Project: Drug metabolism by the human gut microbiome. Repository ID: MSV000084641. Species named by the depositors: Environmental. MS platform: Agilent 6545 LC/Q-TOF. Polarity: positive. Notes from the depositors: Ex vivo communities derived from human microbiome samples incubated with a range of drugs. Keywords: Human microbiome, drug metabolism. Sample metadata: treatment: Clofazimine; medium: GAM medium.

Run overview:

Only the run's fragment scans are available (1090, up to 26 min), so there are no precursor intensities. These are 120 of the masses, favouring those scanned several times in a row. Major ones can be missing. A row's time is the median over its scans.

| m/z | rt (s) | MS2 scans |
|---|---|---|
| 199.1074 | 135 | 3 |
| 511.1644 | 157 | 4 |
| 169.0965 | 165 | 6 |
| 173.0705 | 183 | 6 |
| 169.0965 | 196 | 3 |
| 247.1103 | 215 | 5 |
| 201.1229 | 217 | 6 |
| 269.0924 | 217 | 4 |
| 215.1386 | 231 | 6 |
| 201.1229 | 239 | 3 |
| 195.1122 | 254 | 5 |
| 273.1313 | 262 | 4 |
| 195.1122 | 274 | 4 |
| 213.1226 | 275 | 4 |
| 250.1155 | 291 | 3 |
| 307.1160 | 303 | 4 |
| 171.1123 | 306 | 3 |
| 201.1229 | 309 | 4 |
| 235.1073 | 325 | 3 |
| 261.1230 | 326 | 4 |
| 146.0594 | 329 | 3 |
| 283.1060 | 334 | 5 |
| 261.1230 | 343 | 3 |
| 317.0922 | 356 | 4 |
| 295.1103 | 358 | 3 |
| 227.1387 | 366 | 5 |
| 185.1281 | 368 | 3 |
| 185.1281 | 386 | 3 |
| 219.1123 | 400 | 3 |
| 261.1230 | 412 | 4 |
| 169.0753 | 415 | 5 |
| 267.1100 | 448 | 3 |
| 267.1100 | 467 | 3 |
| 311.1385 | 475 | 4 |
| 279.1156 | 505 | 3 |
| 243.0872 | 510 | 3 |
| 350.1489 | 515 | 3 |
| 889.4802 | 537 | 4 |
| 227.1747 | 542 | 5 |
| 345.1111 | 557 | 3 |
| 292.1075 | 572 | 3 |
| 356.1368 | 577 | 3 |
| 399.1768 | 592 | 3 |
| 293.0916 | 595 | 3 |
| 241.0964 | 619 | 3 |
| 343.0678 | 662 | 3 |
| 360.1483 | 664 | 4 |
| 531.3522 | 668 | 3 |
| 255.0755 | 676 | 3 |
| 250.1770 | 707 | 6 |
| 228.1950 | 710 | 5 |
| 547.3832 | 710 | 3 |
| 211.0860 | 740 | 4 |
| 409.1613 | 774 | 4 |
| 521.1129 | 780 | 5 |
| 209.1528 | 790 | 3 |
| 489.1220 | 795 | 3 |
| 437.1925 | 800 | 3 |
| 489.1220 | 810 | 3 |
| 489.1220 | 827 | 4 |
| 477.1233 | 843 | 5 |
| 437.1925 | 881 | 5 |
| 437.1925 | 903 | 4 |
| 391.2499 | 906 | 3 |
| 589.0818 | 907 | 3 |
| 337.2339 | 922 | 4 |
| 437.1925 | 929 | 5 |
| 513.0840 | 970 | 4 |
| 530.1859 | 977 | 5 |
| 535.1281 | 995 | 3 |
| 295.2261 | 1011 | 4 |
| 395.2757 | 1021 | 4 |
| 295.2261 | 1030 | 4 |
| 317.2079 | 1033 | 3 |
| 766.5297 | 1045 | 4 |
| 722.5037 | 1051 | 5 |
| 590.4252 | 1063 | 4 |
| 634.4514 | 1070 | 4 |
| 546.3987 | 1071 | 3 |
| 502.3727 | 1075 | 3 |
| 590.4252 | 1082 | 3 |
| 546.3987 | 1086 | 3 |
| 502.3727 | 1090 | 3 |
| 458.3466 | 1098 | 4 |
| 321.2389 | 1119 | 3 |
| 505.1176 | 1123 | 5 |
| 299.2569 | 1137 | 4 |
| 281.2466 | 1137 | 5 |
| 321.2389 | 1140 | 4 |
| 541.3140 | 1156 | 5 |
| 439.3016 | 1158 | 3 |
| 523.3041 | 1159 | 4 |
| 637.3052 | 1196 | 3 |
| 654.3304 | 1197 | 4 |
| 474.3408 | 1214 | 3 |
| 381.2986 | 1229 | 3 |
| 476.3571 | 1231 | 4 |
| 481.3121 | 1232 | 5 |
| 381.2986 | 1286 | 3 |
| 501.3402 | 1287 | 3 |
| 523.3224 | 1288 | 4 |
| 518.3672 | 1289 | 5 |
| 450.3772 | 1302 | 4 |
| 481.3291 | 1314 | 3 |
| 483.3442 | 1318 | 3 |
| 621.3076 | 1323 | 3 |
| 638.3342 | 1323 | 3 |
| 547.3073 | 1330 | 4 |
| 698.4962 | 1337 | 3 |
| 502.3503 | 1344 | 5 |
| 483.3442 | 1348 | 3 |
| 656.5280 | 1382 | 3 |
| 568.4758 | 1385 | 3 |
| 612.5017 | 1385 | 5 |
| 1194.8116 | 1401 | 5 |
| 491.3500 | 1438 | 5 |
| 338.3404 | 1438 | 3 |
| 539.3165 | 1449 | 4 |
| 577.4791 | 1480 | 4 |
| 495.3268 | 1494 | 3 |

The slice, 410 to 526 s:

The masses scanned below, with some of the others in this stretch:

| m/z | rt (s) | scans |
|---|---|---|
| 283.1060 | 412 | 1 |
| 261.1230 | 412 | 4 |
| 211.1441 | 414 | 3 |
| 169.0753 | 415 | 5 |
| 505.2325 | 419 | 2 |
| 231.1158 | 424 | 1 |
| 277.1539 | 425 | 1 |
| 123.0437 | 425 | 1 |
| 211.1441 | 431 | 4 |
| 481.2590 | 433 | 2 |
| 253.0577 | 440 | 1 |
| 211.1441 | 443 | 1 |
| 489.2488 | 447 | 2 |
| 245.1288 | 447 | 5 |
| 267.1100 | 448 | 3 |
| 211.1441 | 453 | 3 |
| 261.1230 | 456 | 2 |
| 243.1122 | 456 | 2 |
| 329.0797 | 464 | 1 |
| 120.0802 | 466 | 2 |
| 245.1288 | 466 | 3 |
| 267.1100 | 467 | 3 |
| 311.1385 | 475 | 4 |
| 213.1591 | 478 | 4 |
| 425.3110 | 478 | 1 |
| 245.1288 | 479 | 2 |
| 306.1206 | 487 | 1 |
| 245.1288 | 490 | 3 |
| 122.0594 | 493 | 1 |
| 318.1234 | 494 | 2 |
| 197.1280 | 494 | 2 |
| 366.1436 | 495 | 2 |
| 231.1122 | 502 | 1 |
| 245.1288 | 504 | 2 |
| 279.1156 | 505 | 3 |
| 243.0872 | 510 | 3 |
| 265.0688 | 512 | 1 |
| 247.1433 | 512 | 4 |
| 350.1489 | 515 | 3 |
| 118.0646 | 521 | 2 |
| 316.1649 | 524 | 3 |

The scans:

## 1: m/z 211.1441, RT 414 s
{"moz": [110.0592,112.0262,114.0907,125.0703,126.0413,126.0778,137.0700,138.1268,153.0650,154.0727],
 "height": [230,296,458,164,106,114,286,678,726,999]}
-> [M+H]+ of C11H18N2O2; probably Cyclo(proline-leucine), CC(C)CC1NC(=O)C2CCCN2C1=O or a near isomer. Likely class: Carboxylic acids and derivatives.
Peaks:
- 110.0592 = C6H8NO+ (C5H11NO lost)
- 112.0262 = C4H4N2O2+•
- 114.0907 = C6H12NO+ (C5H7NO lost)
- 125.0703 = C6H9N2O+ (C5H10O lost)
- 126.0413 = C5H6N2O2+•
- 137.0700 = C7H9N2O+ (C4H10O lost)
- 138.1268 = C9H16N+ (C2H3NO2 lost)
- 153.0650 = C7H9N2O2+ (C4H10 lost)
- 154.0727 = C7H10N2O2+•

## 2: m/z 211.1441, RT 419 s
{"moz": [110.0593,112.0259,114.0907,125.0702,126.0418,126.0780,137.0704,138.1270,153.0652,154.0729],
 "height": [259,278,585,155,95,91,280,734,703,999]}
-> [M+H]+ of C11H18N2O2; probably Cyclo(proline-leucine), CC(C)CC1NC(=O)C2CCCN2C1=O or a near isomer. Likely class: Carboxylic acids and derivatives.
Peaks:
- 110.0593 = C6H8NO+ (C5H11NO lost)
- 112.0259 = C4H4N2O2+•
- 114.0907 = C6H12NO+ (C5H7NO lost)
- 125.0702 = C6H9N2O+ (C5H10O lost)
- 137.0704 = C7H9N2O+ (C4H10O lost)
- 138.1270 = C9H16N+ (C2H3NO2 lost)
- 153.0652 = C7H9N2O2+ (C4H10 lost)
- 154.0729 = C7H10N2O2+•

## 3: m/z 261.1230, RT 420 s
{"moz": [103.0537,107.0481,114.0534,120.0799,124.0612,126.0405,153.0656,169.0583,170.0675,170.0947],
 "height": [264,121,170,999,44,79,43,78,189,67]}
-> [M+H]+ of C14H16N2O3, probably cyclo(Phe-4-Hyp), O=C1C(Cc2ccccc2)N=C(O)C2CC(O)CN12.
Peaks:
- 103.0537 = C8H7+ (C6H10N2O3 lost)
- 107.0481 = C7H7O+ (C7H10N2O2 lost)
- 120.0799 = C8H10N+ phenylalanine immonium
- 153.0656 = C7H9N2O2+ (C7H8O lost)
- 170.0675 = C7H10N2O3+•
Structure candidates for C14H16N2O3 [M+H]+, most likely first:
- cyclo(Phe-4-Hyp), O=C1C(Cc2ccccc2)N=C(O)C2CC(O)CN12 80%
- cyclo(-L-Phe-D-6-Hyp), O=C1C(Cc2ccccc2)N=C(O)C2(O)CCCN12 5%
- something else 15%

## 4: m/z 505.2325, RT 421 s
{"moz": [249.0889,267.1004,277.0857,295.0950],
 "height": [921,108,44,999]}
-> Formula: undetermined. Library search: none.

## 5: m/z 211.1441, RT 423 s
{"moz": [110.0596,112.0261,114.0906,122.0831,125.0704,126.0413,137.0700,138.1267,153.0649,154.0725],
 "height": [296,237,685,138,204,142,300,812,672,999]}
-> [M+H]+ of C11H18N2O2; probably Cyclo(proline-leucine), CC(C)CC1NC(=O)C2CCCN2C1=O or a near isomer.
Peaks:
- 110.0596 = C6H8NO+ (C5H11NO lost)
- 112.0261 = C4H4N2O2+•
- 114.0906 = C6H12NO+ (C5H7NO lost)
- 122.0831 = C7H10N2+•
- 125.0704 = C6H9N2O+ (C5H10O lost)
- 126.0413 = C5H6N2O2+•
- 137.0700 = C7H9N2O+ (C4H10O lost)
- 138.1267 = C9H16N+ (C2H3NO2 lost)
- 153.0649 = C7H9N2O2+ (C4H10 lost)
- 154.0725 = C7H10N2O2+•

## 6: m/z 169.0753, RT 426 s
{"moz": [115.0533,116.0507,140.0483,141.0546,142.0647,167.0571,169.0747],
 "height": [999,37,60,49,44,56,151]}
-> [M+H]+ of C11H8N2; best candidate, uncertain: Norharman, c1ccc2c(c1)[nH]c1cnccc12.
Peaks:
- 115.0533 = C9H7+ (C2H2N2 lost)
- 140.0483 = C10H6N+ (CH3N lost)
- 142.0647 = C10H8N+ (HCN lost)
- 169.0747 = precursor
Structure candidates for C11H8N2 [M+H]+, most likely first:
- Norharman, c1ccc2c(c1)[nH]c1cnccc12 58%
- 5-Carboline, c1ccc2c(c1)[nH]c1ccncc12 5%
- something else 37%

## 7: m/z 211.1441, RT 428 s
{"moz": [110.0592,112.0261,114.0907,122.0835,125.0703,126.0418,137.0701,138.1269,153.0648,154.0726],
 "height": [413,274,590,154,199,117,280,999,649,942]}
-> [M+H]+ of C11H18N2O2; probably Cyclo(proline-leucine), CC(C)CC1NC(=O)C2CCCN2C1=O or a near isomer. Likely class: Carboxylic acids and derivatives.
Peaks:
- 110.0592 = C6H8NO+ (C5H11NO lost)
- 112.0261 = C4H4N2O2+•
- 114.0907 = C6H12NO+ (C5H7NO lost)
- 122.0835 = C7H10N2+•
- 125.0703 = C6H9N2O+ (C5H10O lost)
- 126.0418 = C5H6N2O2+•
- 137.0701 = C7H9N2O+ (C4H10O lost)
- 138.1269 = C9H16N+ (C2H3NO2 lost)
- 153.0648 = C7H9N2O2+ (C4H10 lost)
- 154.0726 = C7H10N2O2+•

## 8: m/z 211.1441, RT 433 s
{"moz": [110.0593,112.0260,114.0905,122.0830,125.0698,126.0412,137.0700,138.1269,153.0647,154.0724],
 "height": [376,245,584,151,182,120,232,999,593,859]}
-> [M+H]+ of C11H18N2O2; probably Cyclo(proline-leucine), CC(C)CC1NC(=O)C2CCCN2C1=O or a near isomer. Likely class: Carboxylic acids and derivatives.
Peaks:
- 110.0593 = C6H8NO+ (C5H11NO lost)
- 112.0260 = C4H4N2O2+•
- 114.0905 = C6H12NO+ (C5H7NO lost)
- 122.0830 = C7H10N2+•
- 125.0698 = C6H9N2O+ (C5H10O lost)
- 126.0412 = C5H6N2O2+•
- 137.0700 = C7H9N2O+ (C4H10O lost)
- 138.1269 = C9H16N+ (C2H3NO2 lost)
- 153.0647 = C7H9N2O2+ (C4H10 lost)
- 154.0724 = C7H10N2O2+•

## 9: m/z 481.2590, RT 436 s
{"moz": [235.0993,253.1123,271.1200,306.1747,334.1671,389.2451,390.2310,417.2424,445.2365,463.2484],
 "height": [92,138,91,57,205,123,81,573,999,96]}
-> Neutral losses: 2 H2O to 445.2365, CH2O2 + H2O to 417.2424. Formula: undetermined. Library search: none.

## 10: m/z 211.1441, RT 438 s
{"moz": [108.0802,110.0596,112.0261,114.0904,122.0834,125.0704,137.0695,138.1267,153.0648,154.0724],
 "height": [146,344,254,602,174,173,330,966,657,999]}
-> [M+H]+ of C11H18N2O2; probably Cyclo(proline-leucine), CC(C)CC1NC(=O)C2CCCN2C1=O or a near isomer. Likely class: Carboxylic acids and derivatives.
Peaks:
- 108.0802 = C7H10N+ (C4H9NO2 lost)
- 110.0596 = C6H8NO+ (C5H11NO lost)
- 112.0261 = C4H4N2O2+•
- 114.0904 = C6H12NO+ (C5H7NO lost)
- 122.0834 = C7H10N2+•
- 125.0704 = C6H9N2O+ (C5H10O lost)
- 137.0695 = C7H9N2O+ (C4H10O lost)
- 138.1267 = C9H16N+ (C2H3NO2 lost)
- 153.0648 = C7H9N2O2+ (C4H10 lost)
- 154.0724 = C7H10N2O2+•

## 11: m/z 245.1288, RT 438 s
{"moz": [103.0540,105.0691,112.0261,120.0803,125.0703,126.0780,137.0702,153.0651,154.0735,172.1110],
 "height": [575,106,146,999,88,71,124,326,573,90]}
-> [M+H]+ of C14H16N2O2; probably cyclo(L-Phe-D-Pro), O=C1NC(Cc2ccccc2)C(=O)N2CCCC12 or a near isomer. Likely class: Carboxylic acids and derivatives.
Peaks:
- 103.0540 = C8H7+ (C6H10N2O2 lost)
- 105.0691 = C8H9+ (C6H8N2O2 lost)
- 112.0261 = C4H4N2O2+•
- 120.0803 = C8H10N+ (C6H7NO2 lost)
- 125.0703 = C6H9N2O+ (C8H8O lost)
- 137.0702 = C7H9N2O+ (C7H8O lost)
- 153.0651 = C7H9N2O2+ (C7H8 lost)
- 154.0735 = C7H10N2O2+•
- 172.1110 = C12H14N+ (C2H3NO2 lost)

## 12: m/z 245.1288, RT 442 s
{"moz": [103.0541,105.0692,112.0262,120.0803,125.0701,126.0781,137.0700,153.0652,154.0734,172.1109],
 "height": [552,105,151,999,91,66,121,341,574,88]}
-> [M+H]+ of C14H16N2O2; probably cyclo(L-Phe-D-Pro), O=C1NC(Cc2ccccc2)C(=O)N2CCCC12 or a near isomer.
Peaks:
- 103.0541 = C8H7+ (C6H10N2O2 lost)
- 105.0692 = C8H9+ (C6H8N2O2 lost)
- 112.0262 = C4H4N2O2+•
- 120.0803 = C8H10N+ (C6H7NO2 lost)
- 125.0701 = C6H9N2O+ (C8H8O lost)
- 137.0700 = C7H9N2O+ (C7H8O lost)
- 153.0652 = C7H9N2O2+ (C7H8 lost)
- 154.0734 = C7H10N2O2+•
- 172.1109 = C12H14N+ (C2H3NO2 lost)

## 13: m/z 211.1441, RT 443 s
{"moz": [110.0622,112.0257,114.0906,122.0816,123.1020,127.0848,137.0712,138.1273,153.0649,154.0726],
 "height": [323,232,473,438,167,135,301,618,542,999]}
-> [M+H]+ of C11H18N2O2; a weak lead is Cyclo(proline-leucine), CC(C)CC1NC(=O)C2CCCN2C1=O or something close to it.
Peaks:
- 112.0257 = C4H4N2O2+•
- 114.0906 = C6H12NO+ (C5H7NO lost)
- 137.0712 = C7H9N2O+ (C4H10O lost)
- 138.1273 = C9H16N+ (C2H3NO2 lost)
- 153.0649 = C7H9N2O2+ (C4H10 lost)
- 154.0726 = C7H10N2O2+•

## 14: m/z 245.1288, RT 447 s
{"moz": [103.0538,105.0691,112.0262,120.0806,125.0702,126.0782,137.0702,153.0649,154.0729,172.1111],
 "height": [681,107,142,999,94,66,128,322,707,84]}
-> [M+H]+ of C14H16N2O2; probably cyclo(L-Phe-D-Pro), O=C1NC(Cc2ccccc2)C(=O)N2CCCC12 or a near isomer.
Peaks:
- 103.0538 = C8H7+ (C6H10N2O2 lost)
- 105.0691 = C8H9+ (C6H8N2O2 lost)
- 112.0262 = C4H4N2O2+•
- 120.0806 = C8H10N+ (C6H7NO2 lost)
- 125.0702 = C6H9N2O+ (C8H8O lost)
- 137.0702 = C7H9N2O+ (C7H8O lost)
- 153.0649 = C7H9N2O2+ (C7H8 lost)
- 154.0729 = C7H10N2O2+•
- 172.1111 = C12H14N+ (C2H3NO2 lost)

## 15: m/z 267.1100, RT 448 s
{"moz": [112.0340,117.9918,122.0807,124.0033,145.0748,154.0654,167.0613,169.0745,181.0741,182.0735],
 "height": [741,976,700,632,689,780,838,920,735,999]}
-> Tentative composition C14H16N2NaO2+. Another ion of the same compound would help confirm this.
Peaks:
- 145.0748 = C9H9N2+ (C5H7NaO2 lost)
- 154.0654 = C11H8N+ (C3H8NNaO2 lost)
- 169.0745 = C11H9N2+ (C3H7NaO2 lost)

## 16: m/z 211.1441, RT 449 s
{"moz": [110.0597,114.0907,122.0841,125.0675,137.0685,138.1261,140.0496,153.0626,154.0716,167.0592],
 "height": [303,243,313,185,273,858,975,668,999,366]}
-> Tentative composition C11H19N2O2+. Much of the strong signal is not assigned to this ion.

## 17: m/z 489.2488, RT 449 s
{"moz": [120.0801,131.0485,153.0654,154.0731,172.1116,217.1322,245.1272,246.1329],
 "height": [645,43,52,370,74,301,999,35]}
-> Ion formula C28H33N4O4+; adduct and structure open.
Peaks:
- 120.0801 = C8H10N+
- 131.0485 = C9H7O+
- 153.0654 = C7H9N2O2+
- 154.0731 = C7H10N2O2+•
- 172.1116 = C12H14N+
- 217.1322 = C13H17N2O+
- 245.1272 = C14H17N2O2+

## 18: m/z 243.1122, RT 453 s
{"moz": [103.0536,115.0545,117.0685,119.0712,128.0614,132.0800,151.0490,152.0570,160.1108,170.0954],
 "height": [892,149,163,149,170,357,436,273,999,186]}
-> Likely formula C14H14N2O2 ([M+H]+, ion C14H15N2O2+).
Peaks:
- 103.0536 = C8H7+ (C6H8N2O2 lost)
- 115.0545 = C9H7+ (C5H8N2O2 lost)
- 117.0685 = C9H9+ (C5H6N2O2 lost)
- 128.0614 = C10H8+•
- 132.0800 = C9H10N+ (C5H5NO2 lost)
- 151.0490 = C7H7N2O2+ (C7H8 lost)
- 152.0570 = C7H8N2O2+•
- 160.1108 = C11H14N+ (C3HNO2 lost)
- 170.0954 = C12H12N+ (C2H3NO2 lost)
Structure candidates for C14H14N2O2 [M+H]+, most likely first:
- cyclo(6,7-en-Pro-Phe), O=C1NC(Cc2ccccc2)C(=O)N2CCC=C12 18%
- something else 82%

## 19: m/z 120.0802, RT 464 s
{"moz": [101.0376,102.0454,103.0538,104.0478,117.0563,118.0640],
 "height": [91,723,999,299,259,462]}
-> Ion formula C8H10N+; adduct and structure open. May be an in-source fragment.
Peaks:
- 102.0454 = C8H6+•
- 103.0538 = C8H7+ (NH3 lost)

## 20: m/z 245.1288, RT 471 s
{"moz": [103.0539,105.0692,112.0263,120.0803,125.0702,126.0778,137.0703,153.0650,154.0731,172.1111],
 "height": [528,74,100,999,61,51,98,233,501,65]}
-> [M+H]+ of C14H16N2O2; probably cyclo(L-Phe-D-Pro), O=C1NC(Cc2ccccc2)C(=O)N2CCCC12 or a near isomer. Likely class: Carboxylic acids and derivatives.
Peaks:
- 103.0539 = C8H7+ (C6H10N2O2 lost)
- 105.0692 = C8H9+ (C6H8N2O2 lost)
- 120.0803 = C8H10N+ (C6H7NO2 lost)
- 125.0702 = C6H9N2O+ (C8H8O lost)
- 137.0703 = C7H9N2O+ (C7H8O lost)
- 153.0650 = C7H9N2O2+ (C7H8 lost)
- 154.0731 = C7H10N2O2+•
- 172.1111 = C12H14N+ (C2H3NO2 lost)

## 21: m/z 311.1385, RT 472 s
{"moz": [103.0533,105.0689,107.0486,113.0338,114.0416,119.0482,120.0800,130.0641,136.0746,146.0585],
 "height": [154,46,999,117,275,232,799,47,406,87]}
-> [M+H]+ of C18H18N2O3; probably cyclo(L-Tyr-Phe), O=C1NC(Cc2ccc(O)cc2)C(=O)NC1Cc1ccccc1 or a near isomer.
Peaks:
- 103.0533 = C8H7+
- 105.0689 = C8H9+
- 107.0486 = C7H7O+
- 113.0338 = C4H5N2O2+ (C14H14O lost)
- 119.0482 = C8H7O+ (C10H12N2O2 lost)
- 120.0800 = C8H10N+ (C10H9NO3 lost)
- 130.0641 = C9H8N+ (C9H11NO3 lost)
- 136.0746 = C8H10NO+ (C10H9NO2 lost)
- 146.0585 = C9H8NO+ (C9H11NO2 lost)

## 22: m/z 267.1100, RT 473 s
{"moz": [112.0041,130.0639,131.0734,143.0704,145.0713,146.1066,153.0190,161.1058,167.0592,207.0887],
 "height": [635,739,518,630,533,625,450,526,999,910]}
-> Ion formula C14H16N2NaO2+; adduct and structure open. Another ion of the same compound would help confirm this.

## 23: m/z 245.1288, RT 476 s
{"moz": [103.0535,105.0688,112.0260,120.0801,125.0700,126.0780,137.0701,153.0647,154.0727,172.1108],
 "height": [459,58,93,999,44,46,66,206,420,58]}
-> [M+H]+ of C14H16N2O2; a weak lead is cyclo(L-Phe-D-Pro), O=C1NC(Cc2ccccc2)C(=O)N2CCCC12 or something close to it.
Peaks:
- 103.0535 = C8H7+ (C6H10N2O2 lost)
- 105.0688 = C8H9+ (C6H8N2O2 lost)
- 120.0801 = C8H10N+ (C6H7NO2 lost)
- 125.0700 = C6H9N2O+ (C8H8O lost)
- 137.0701 = C7H9N2O+ (C7H8O lost)
- 153.0647 = C7H9N2O2+ (C7H8 lost)
- 154.0727 = C7H10N2O2+•
- 172.1108 = C12H14N+ (C2H3NO2 lost)

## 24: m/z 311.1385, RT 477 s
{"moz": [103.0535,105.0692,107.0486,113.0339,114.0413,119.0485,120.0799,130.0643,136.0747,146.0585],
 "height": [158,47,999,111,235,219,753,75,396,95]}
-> [M+H]+ of C18H18N2O3; probably cyclo(L-Tyr-Phe), O=C1NC(Cc2ccc(O)cc2)C(=O)NC1Cc1ccccc1 or a near isomer.
Peaks:
- 103.0535 = C8H7+
- 105.0692 = C8H9+
- 107.0486 = C7H7O+
- 113.0339 = C4H5N2O2+ (C14H14O lost)
- 119.0485 = C8H7O+ (C10H12N2O2 lost)
- 120.0799 = C8H10N+ (C10H9NO3 lost)
- 130.0643 = C9H8N+ (C9H11NO3 lost)
- 136.0747 = C8H10NO+ (C10H9NO2 lost)
- 146.0585 = C9H8NO+ (C9H11NO2 lost)

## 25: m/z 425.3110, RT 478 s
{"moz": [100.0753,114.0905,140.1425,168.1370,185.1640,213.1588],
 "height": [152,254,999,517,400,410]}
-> Fragments with one fitting formula: 140.1425 C9H18N+, 114.0905 C6H12NO+, 100.0753 C5H10NO+. Formula: undetermined. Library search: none.

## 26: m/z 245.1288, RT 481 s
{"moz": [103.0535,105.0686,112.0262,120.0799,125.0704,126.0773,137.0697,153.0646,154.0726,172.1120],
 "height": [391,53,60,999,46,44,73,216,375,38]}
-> [M+H]+ of C14H16N2O2; a weak lead is cyclo(L-Phe-D-Pro), O=C1NC(Cc2ccccc2)C(=O)N2CCCC12 or something close to it.
Peaks:
- 103.0535 = C8H7+ (C6H10N2O2 lost)
- 105.0686 = C8H9+ (C6H8N2O2 lost)
- 120.0799 = C8H10N+ (C6H7NO2 lost)
- 125.0704 = C6H9N2O+ (C8H8O lost)
- 137.0697 = C7H9N2O+ (C7H8O lost)
- 153.0646 = C7H9N2O2+ (C7H8 lost)
- 154.0726 = C7H10N2O2+•

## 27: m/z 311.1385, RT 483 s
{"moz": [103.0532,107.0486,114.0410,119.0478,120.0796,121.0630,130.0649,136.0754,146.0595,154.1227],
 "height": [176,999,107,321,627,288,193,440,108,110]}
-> [M+H]+ of C18H18N2O3; probably cyclo(L-Tyr-Phe), O=C1NC(Cc2ccc(O)cc2)C(=O)NC1Cc1ccccc1 or a near isomer.
Peaks:
- 103.0532 = C8H7+
- 107.0486 = C7H7O+
- 119.0478 = C8H7O+ (C10H12N2O2 lost)
- 120.0796 = C8H10N+ (C10H9NO3 lost)
- 130.0649 = C9H8N+ (C9H11NO3 lost)
- 136.0754 = C8H10NO+ (C10H9NO2 lost)
- 146.0595 = C9H8NO+ (C9H11NO2 lost)

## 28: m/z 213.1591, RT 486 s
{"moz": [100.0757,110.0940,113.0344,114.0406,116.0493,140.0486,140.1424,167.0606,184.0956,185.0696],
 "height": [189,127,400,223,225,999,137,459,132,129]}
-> Tentative composition C11H21N2O2+. Much of the strong signal is not assigned to this ion.

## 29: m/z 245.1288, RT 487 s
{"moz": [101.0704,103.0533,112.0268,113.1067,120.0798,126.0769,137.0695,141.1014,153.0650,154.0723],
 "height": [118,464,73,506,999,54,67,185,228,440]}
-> [M+H]+ of C14H16N2O2; a weak lead is cyclo(L-Phe-D-Pro), O=C1NC(Cc2ccccc2)C(=O)N2CCCC12 or something close to it.
Peaks:
- 101.0704 = C4H9N2O+ (C10H8O lost)
- 103.0533 = C8H7+ (C6H10N2O2 lost)
- 113.1067 = C6H13N2+ (C8H4O2 lost)
- 120.0798 = C8H10N+ (C6H7NO2 lost)
- 137.0695 = C7H9N2O+ (C7H8O lost)
- 141.1014 = C7H13N2O+ (C7H4O lost)
- 153.0650 = C7H9N2O2+ (C7H8 lost)
- 154.0723 = C7H10N2O2+•

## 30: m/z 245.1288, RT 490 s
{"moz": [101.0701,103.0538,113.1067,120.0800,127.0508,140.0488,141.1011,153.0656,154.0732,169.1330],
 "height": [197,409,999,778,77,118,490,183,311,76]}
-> [M+H]+ of C14H16N2O2; a weak lead is cyclo(L-Phe-D-Pro), O=C1NC(Cc2ccccc2)C(=O)N2CCCC12 or something close to it.
Peaks:
- 101.0701 = C4H9N2O+ (C10H8O lost)
- 103.0538 = C8H7+ (C6H10N2O2 lost)
- 113.1067 = C6H13N2+ (C8H4O2 lost)
- 120.0800 = C8H10N+ (C6H7NO2 lost)
- 140.0488 = C10H6N+ (C4H11NO2 lost)
- 141.1011 = C7H13N2O+ (C7H4O lost)
- 153.0656 = C7H9N2O2+ (C7H8 lost)
- 154.0732 = C7H10N2O2+•

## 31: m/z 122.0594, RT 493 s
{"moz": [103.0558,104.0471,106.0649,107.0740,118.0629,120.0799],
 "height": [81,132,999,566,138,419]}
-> Tentative composition C7H8NO+.

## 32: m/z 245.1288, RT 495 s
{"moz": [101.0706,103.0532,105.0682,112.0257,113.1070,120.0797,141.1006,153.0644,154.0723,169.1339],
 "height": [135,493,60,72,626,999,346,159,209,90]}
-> [M+H]+ of C14H16N2O2; a weak lead is cyclo(L-Phe-D-Pro), O=C1NC(Cc2ccccc2)C(=O)N2CCCC12 or something close to it.
Peaks:
- 101.0706 = C4H9N2O+ (C10H8O lost)
- 103.0532 = C8H7+ (C6H10N2O2 lost)
- 113.1070 = C6H13N2+ (C8H4O2 lost)
- 120.0797 = C8H10N+ (C6H7NO2 lost)
- 153.0644 = C7H9N2O2+ (C7H8 lost)
- 154.0723 = C7H10N2O2+•

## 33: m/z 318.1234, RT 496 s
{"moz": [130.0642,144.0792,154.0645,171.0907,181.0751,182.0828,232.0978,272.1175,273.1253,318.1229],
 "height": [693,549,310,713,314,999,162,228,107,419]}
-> Ion formula C19H16N3O2+; adduct and structure open.
Peaks:
- 130.0642 = C9H8N+ (C10H8N2O2 lost)
- 144.0792 = C10H10N+ (C9H6N2O2 lost)
- 154.0645 = C11H8N+ (C8H8N2O2 lost)
- 171.0907 = C11H11N2+ (C8H5NO2 lost)
- 181.0751 = C12H9N2+ (C7H7NO2 lost)
- 182.0828 = C12H10N2+•
- 232.0978 = C16H12N2+•
- 272.1175 = C18H14N3+ (CH2O2 lost)
- 273.1253 = C18H15N3+•
- 318.1229 = precursor

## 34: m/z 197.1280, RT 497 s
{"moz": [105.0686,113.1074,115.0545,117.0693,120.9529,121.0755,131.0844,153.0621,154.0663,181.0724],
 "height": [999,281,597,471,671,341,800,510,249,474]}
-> Tentative composition C10H17N2O2+.

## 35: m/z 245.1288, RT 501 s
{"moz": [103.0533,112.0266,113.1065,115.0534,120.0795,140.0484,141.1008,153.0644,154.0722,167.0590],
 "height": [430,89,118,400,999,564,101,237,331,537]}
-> [M+H]+ of C14H16N2O2; probably cyclo(L-Phe-D-Pro), O=C1NC(Cc2ccccc2)C(=O)N2CCCC12 or a near isomer.
Peaks:
- 103.0533 = C8H7+ (C6H10N2O2 lost)
- 113.1065 = C6H13N2+ (C8H4O2 lost)
- 115.0534 = C9H7+ (C5H10N2O2 lost)
- 120.0795 = C8H10N+ (C6H7NO2 lost)
- 140.0484 = C10H6N+ (C4H11NO2 lost)
- 141.1008 = C7H13N2O+ (C7H4O lost)
- 153.0644 = C7H9N2O2+ (C7H8 lost)
- 154.0722 = C7H10N2O2+•
- 167.0590 = C11H7N2+

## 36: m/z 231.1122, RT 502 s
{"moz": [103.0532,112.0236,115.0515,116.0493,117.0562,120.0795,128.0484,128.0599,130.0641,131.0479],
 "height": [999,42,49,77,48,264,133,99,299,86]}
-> Likely formula C13H14N2O2 ([M+H]+, ion C13H15N2O2+).
Peaks:
- 103.0532 = C8H7+ (C5H8N2O2 lost)
- 116.0493 = C8H6N+ (C5H9NO2 lost)
- 120.0795 = C8H10N+ (C5H5NO2 lost)
- 128.0484 = C9H6N+ (C4H9NO2 lost)
- 130.0641 = C9H8N+ (C4H7NO2 lost)
- 131.0479 = C9H7O+ (C4H8N2O lost)

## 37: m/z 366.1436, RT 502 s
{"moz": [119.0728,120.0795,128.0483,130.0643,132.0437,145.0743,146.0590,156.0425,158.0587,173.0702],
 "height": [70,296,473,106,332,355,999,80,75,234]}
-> Likely formula C20H19N3O4 ([M+H]+, ion C20H20N3O4+).
Peaks:
- 120.0795 = C8H10N+
- 128.0483 = C9H6N+
- 130.0643 = C9H8N+
- 132.0437 = C8H6NO+
- 146.0590 = C9H8NO+
- 158.0587 = C10H8NO+
- 173.0702 = C10H9N2O+ (C10H11NO3 lost)
Structure candidates for C20H19N3O4 [M+H]+, most likely first:
- 2R, 3R-dioxeto-Cyclo-(L-Trp-Phe), O=C1NC(CC23OOC2Nc2ccccc23)C(=O)NC1Cc1ccccc1 8%
- Raistrickindole A, O=C1C(Cc2ccccc2)N=C(O)C2CC3(O)c4ccccc4NC3ON12 6%
- O=C1NC(CC2(O)C(=O)Nc3ccccc32)C(=O)NC1Cc1ccccc1 (in silico) 3%
- something else 83%

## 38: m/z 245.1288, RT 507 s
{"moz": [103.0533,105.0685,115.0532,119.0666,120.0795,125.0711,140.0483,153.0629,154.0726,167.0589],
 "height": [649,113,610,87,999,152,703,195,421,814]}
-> [M+H]+ of C14H16N2O2; probably cyclo(L-Phe-D-Pro), O=C1NC(Cc2ccccc2)C(=O)N2CCCC12 or a near isomer. Likely class: Carboxylic acids and derivatives.
Peaks:
- 103.0533 = C8H7+ (C6H10N2O2 lost)
- 105.0685 = C8H9+ (C6H8N2O2 lost)
- 115.0532 = C9H7+ (C5H10N2O2 lost)
- 120.0795 = C8H10N+ (C6H7NO2 lost)
- 125.0711 = C6H9N2O+ (C8H8O lost)
- 140.0483 = C10H6N+ (C4H11NO2 lost)
- 154.0726 = C7H10N2O2+•
- 167.0589 = C11H7N2+

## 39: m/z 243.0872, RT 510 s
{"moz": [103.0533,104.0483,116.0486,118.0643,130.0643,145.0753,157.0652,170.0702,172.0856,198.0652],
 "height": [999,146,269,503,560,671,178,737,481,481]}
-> Level 2: lumichrome | C12H10N4O2 | [M+H]+ | Cc1cc2nc3nc(O)nc(O)c3nc2cc1C.
Peaks:
- 103.0533 = C8H7+ (C4H4N4O2 lost)
- 104.0483 = C7H6N+ (C5H5N3O2 lost)
- 116.0486 = C8H6N+ (C4H5N3O2 lost)
- 118.0643 = C8H8N+ (C4H3N3O2 lost)
- 130.0643 = C9H8N+ (C3H3N3O2 lost)
- 145.0753 = C9H9N2+ (C3H2N2O2 lost)
- 170.0702 = C10H8N3+ (C2H3NO2 lost)
- 172.0856 = C10H10N3+ (C2HNO2 lost)
- 198.0652 = C11H8N3O+ (CH3NO lost)

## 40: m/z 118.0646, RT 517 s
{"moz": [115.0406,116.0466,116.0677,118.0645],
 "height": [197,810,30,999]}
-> Tentative composition C8H8N+. May be an in-source fragment.

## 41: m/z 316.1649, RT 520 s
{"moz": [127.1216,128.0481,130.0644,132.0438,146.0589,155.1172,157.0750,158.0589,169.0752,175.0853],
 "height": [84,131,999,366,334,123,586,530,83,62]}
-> Likely formula C17H21N3O3 ([M+H]+, ion C17H22N3O3+). Likely class: Indoles and derivatives.
Peaks:
- 127.1216 = C7H15N2+ (C10H7NO3 lost)
- 128.0481 = C9H6N+ (C8H16N2O3 lost)
- 130.0644 = C9H8N+ (C8H14N2O3 lost)
- 132.0438 = C8H6NO+ (C9H16N2O2 lost)
- 146.0589 = C9H8NO+ (C8H14N2O2 lost)
- 155.1172 = C8H15N2O+ (C9H7NO2 lost)
- 157.0750 = C10H9N2+ (C7H13NO3 lost)
- 158.0589 = C10H8NO+ (C7H14N2O2 lost)
- 169.0752 = C11H9N2+ (C6H13NO3 lost)
- 175.0853 = C10H11N2O+ (C7H11NO2 lost)
Structure candidates for C17H21N3O3 [M+H]+, most likely first:
- CC(C)CC1NC(=O)C2CC3(O)c4ccccc4NC3N2C1=O 47%
- CC(C)CC1NC(=O)C2CC3c4ccccc4NC3(O)N2C1=O (in silico) 4%
- CCC(C)C1NC(=O)C2CC3(O)c4ccccc4NC3N2C1=O (in silico) 3%
- something else 46%

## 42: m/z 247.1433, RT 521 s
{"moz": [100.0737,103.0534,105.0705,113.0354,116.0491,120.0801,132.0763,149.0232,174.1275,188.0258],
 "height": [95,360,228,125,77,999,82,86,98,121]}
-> Tentative composition C14H19N2O2+.
Peaks:
- 103.0534 = C8H7+ (C6H12N2O2 lost)
- 116.0491 = C8H6N+ (C6H13NO2 lost)
- 120.0801 = C8H10N+ (C6H9NO2 lost)
- 174.1275 = C12H16N+ (C2H3NO2 lost)

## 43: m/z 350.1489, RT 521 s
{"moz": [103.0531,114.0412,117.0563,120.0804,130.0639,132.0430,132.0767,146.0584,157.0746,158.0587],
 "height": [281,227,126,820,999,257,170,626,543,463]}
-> Likely formula C20H19N3O3 ([M+H]+, ion C20H20N3O3+).
Peaks:
- 103.0531 = C8H7+
- 117.0563 = C8H7N+•
- 120.0804 = C8H10N+
- 130.0639 = C9H8N+
- 132.0430 = C8H6NO+
- 132.0767 = C4H10N3O2+
- 157.0746 = C10H9N2+ (C10H11NO3 lost)
- 158.0587 = C10H8NO+ (C10H12N2O2 lost)
Structure candidates for C20H19N3O3 [M+H]+, most likely first:
- O=C1NC(Cc2ccccc2)C(=O)N2C1CC1(O)c3ccccc3NC21 60%
- something else 40%

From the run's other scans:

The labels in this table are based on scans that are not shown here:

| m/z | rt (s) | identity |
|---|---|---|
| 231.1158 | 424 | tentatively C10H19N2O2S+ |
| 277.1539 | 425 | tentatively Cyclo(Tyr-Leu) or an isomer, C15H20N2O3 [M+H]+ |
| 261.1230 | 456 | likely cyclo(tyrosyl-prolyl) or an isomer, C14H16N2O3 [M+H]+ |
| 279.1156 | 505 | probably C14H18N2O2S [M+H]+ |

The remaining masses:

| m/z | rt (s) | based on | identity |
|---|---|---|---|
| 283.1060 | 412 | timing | probably [M+Na]+ of the molecule that gives 261.1230 (likely cyclo(Phe-4-Hyp)) |
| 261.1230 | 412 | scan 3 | likely cyclo(Phe-4-Hyp), C14H16N2O3 [M+H]+ |
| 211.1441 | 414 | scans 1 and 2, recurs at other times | likely Cyclo(proline-leucine) or an isomer, C11H18N2O2 [M+H]+ (perhaps background, or a peak's tail) |
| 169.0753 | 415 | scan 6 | tentatively Norharman, C11H8N2 [M+H]+ |
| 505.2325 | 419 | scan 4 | unlabelled |
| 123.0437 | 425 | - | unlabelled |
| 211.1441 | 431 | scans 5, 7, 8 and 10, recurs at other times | likely Cyclo(proline-leucine) or an isomer, C11H18N2O2 [M+H]+ (perhaps background, or a peak's tail) |
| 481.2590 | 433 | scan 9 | unlabelled |
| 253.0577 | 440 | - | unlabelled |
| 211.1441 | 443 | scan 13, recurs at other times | tentatively Cyclo(proline-leucine) or an isomer, C11H18N2O2 [M+H]+ (perhaps background, or a peak's tail) |
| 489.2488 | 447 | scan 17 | C28H33N4O4+ |
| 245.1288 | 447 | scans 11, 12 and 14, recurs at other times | likely cyclo(L-Phe-D-Pro) or an isomer, C14H16N2O2 [M+H]+ (perhaps background, or a peak's tail) |
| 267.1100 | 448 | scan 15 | tentatively C14H16N2NaO2+ |
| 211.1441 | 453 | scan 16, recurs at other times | tentatively C11H19N2O2+ (the spectrum may be mixed) (perhaps background, or a peak's tail) |
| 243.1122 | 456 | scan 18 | probably C14H14N2O2 [M+H]+ |
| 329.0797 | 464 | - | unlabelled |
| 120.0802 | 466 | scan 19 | C8H10N+ |
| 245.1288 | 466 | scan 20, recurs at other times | likely cyclo(L-Phe-D-Pro) or an isomer, C14H16N2O2 [M+H]+ (perhaps background, or a peak's tail) |
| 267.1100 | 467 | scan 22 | probably C14H16N2NaO2+ |
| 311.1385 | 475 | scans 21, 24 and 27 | likely cyclo(L-Tyr-Phe) or an isomer, C18H18N2O3 [M+H]+ |
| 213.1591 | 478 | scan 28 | tentatively C11H21N2O2+ (the spectrum may be mixed) |
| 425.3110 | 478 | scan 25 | unlabelled |
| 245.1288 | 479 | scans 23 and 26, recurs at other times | tentatively cyclo(L-Phe-D-Pro) or an isomer, C14H16N2O2 [M+H]+ (perhaps background, or a peak's tail) |
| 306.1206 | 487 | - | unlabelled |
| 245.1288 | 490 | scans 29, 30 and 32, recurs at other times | tentatively cyclo(L-Phe-D-Pro) or an isomer, C14H16N2O2 [M+H]+ (perhaps background, or a peak's tail) |
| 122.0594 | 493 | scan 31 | tentatively C7H8NO+ |
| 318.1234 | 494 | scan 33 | C19H16N3O2+ |
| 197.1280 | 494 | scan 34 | tentatively C10H17N2O2+ |
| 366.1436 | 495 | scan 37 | probably C20H19N3O4 [M+H]+ |
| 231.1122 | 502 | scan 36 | probably C13H14N2O2 [M+H]+ |
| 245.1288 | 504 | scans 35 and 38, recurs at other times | likely cyclo(L-Phe-D-Pro) or an isomer, C14H16N2O2 [M+H]+ (perhaps background, or a peak's tail) |
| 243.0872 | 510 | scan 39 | putatively lumichrome, C12H10N4O2 [M+H]+ |
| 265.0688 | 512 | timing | probably [M+Na]+ of the molecule that gives 243.0872 (putatively lumichrome) |
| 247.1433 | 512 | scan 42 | tentatively C14H19N2O2+ |
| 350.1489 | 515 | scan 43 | probably C20H19N3O3 [M+H]+ |
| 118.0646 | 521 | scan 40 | tentatively C8H8N+ |
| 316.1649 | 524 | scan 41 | probably C17H21N3O3 [M+H]+ |

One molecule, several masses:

- At 412 s, 2 masses probably come from one molecule, likely cyclo(Phe-4-Hyp) (C14H16N2O3): 261.1230 [M+H]+ and 283.1060 [M+Na]+.
- At 510 s, 2 masses probably come from one molecule, putatively lumichrome (C12H10N4O2): 243.0872 [M+H]+ and 265.0688 [M+Na]+.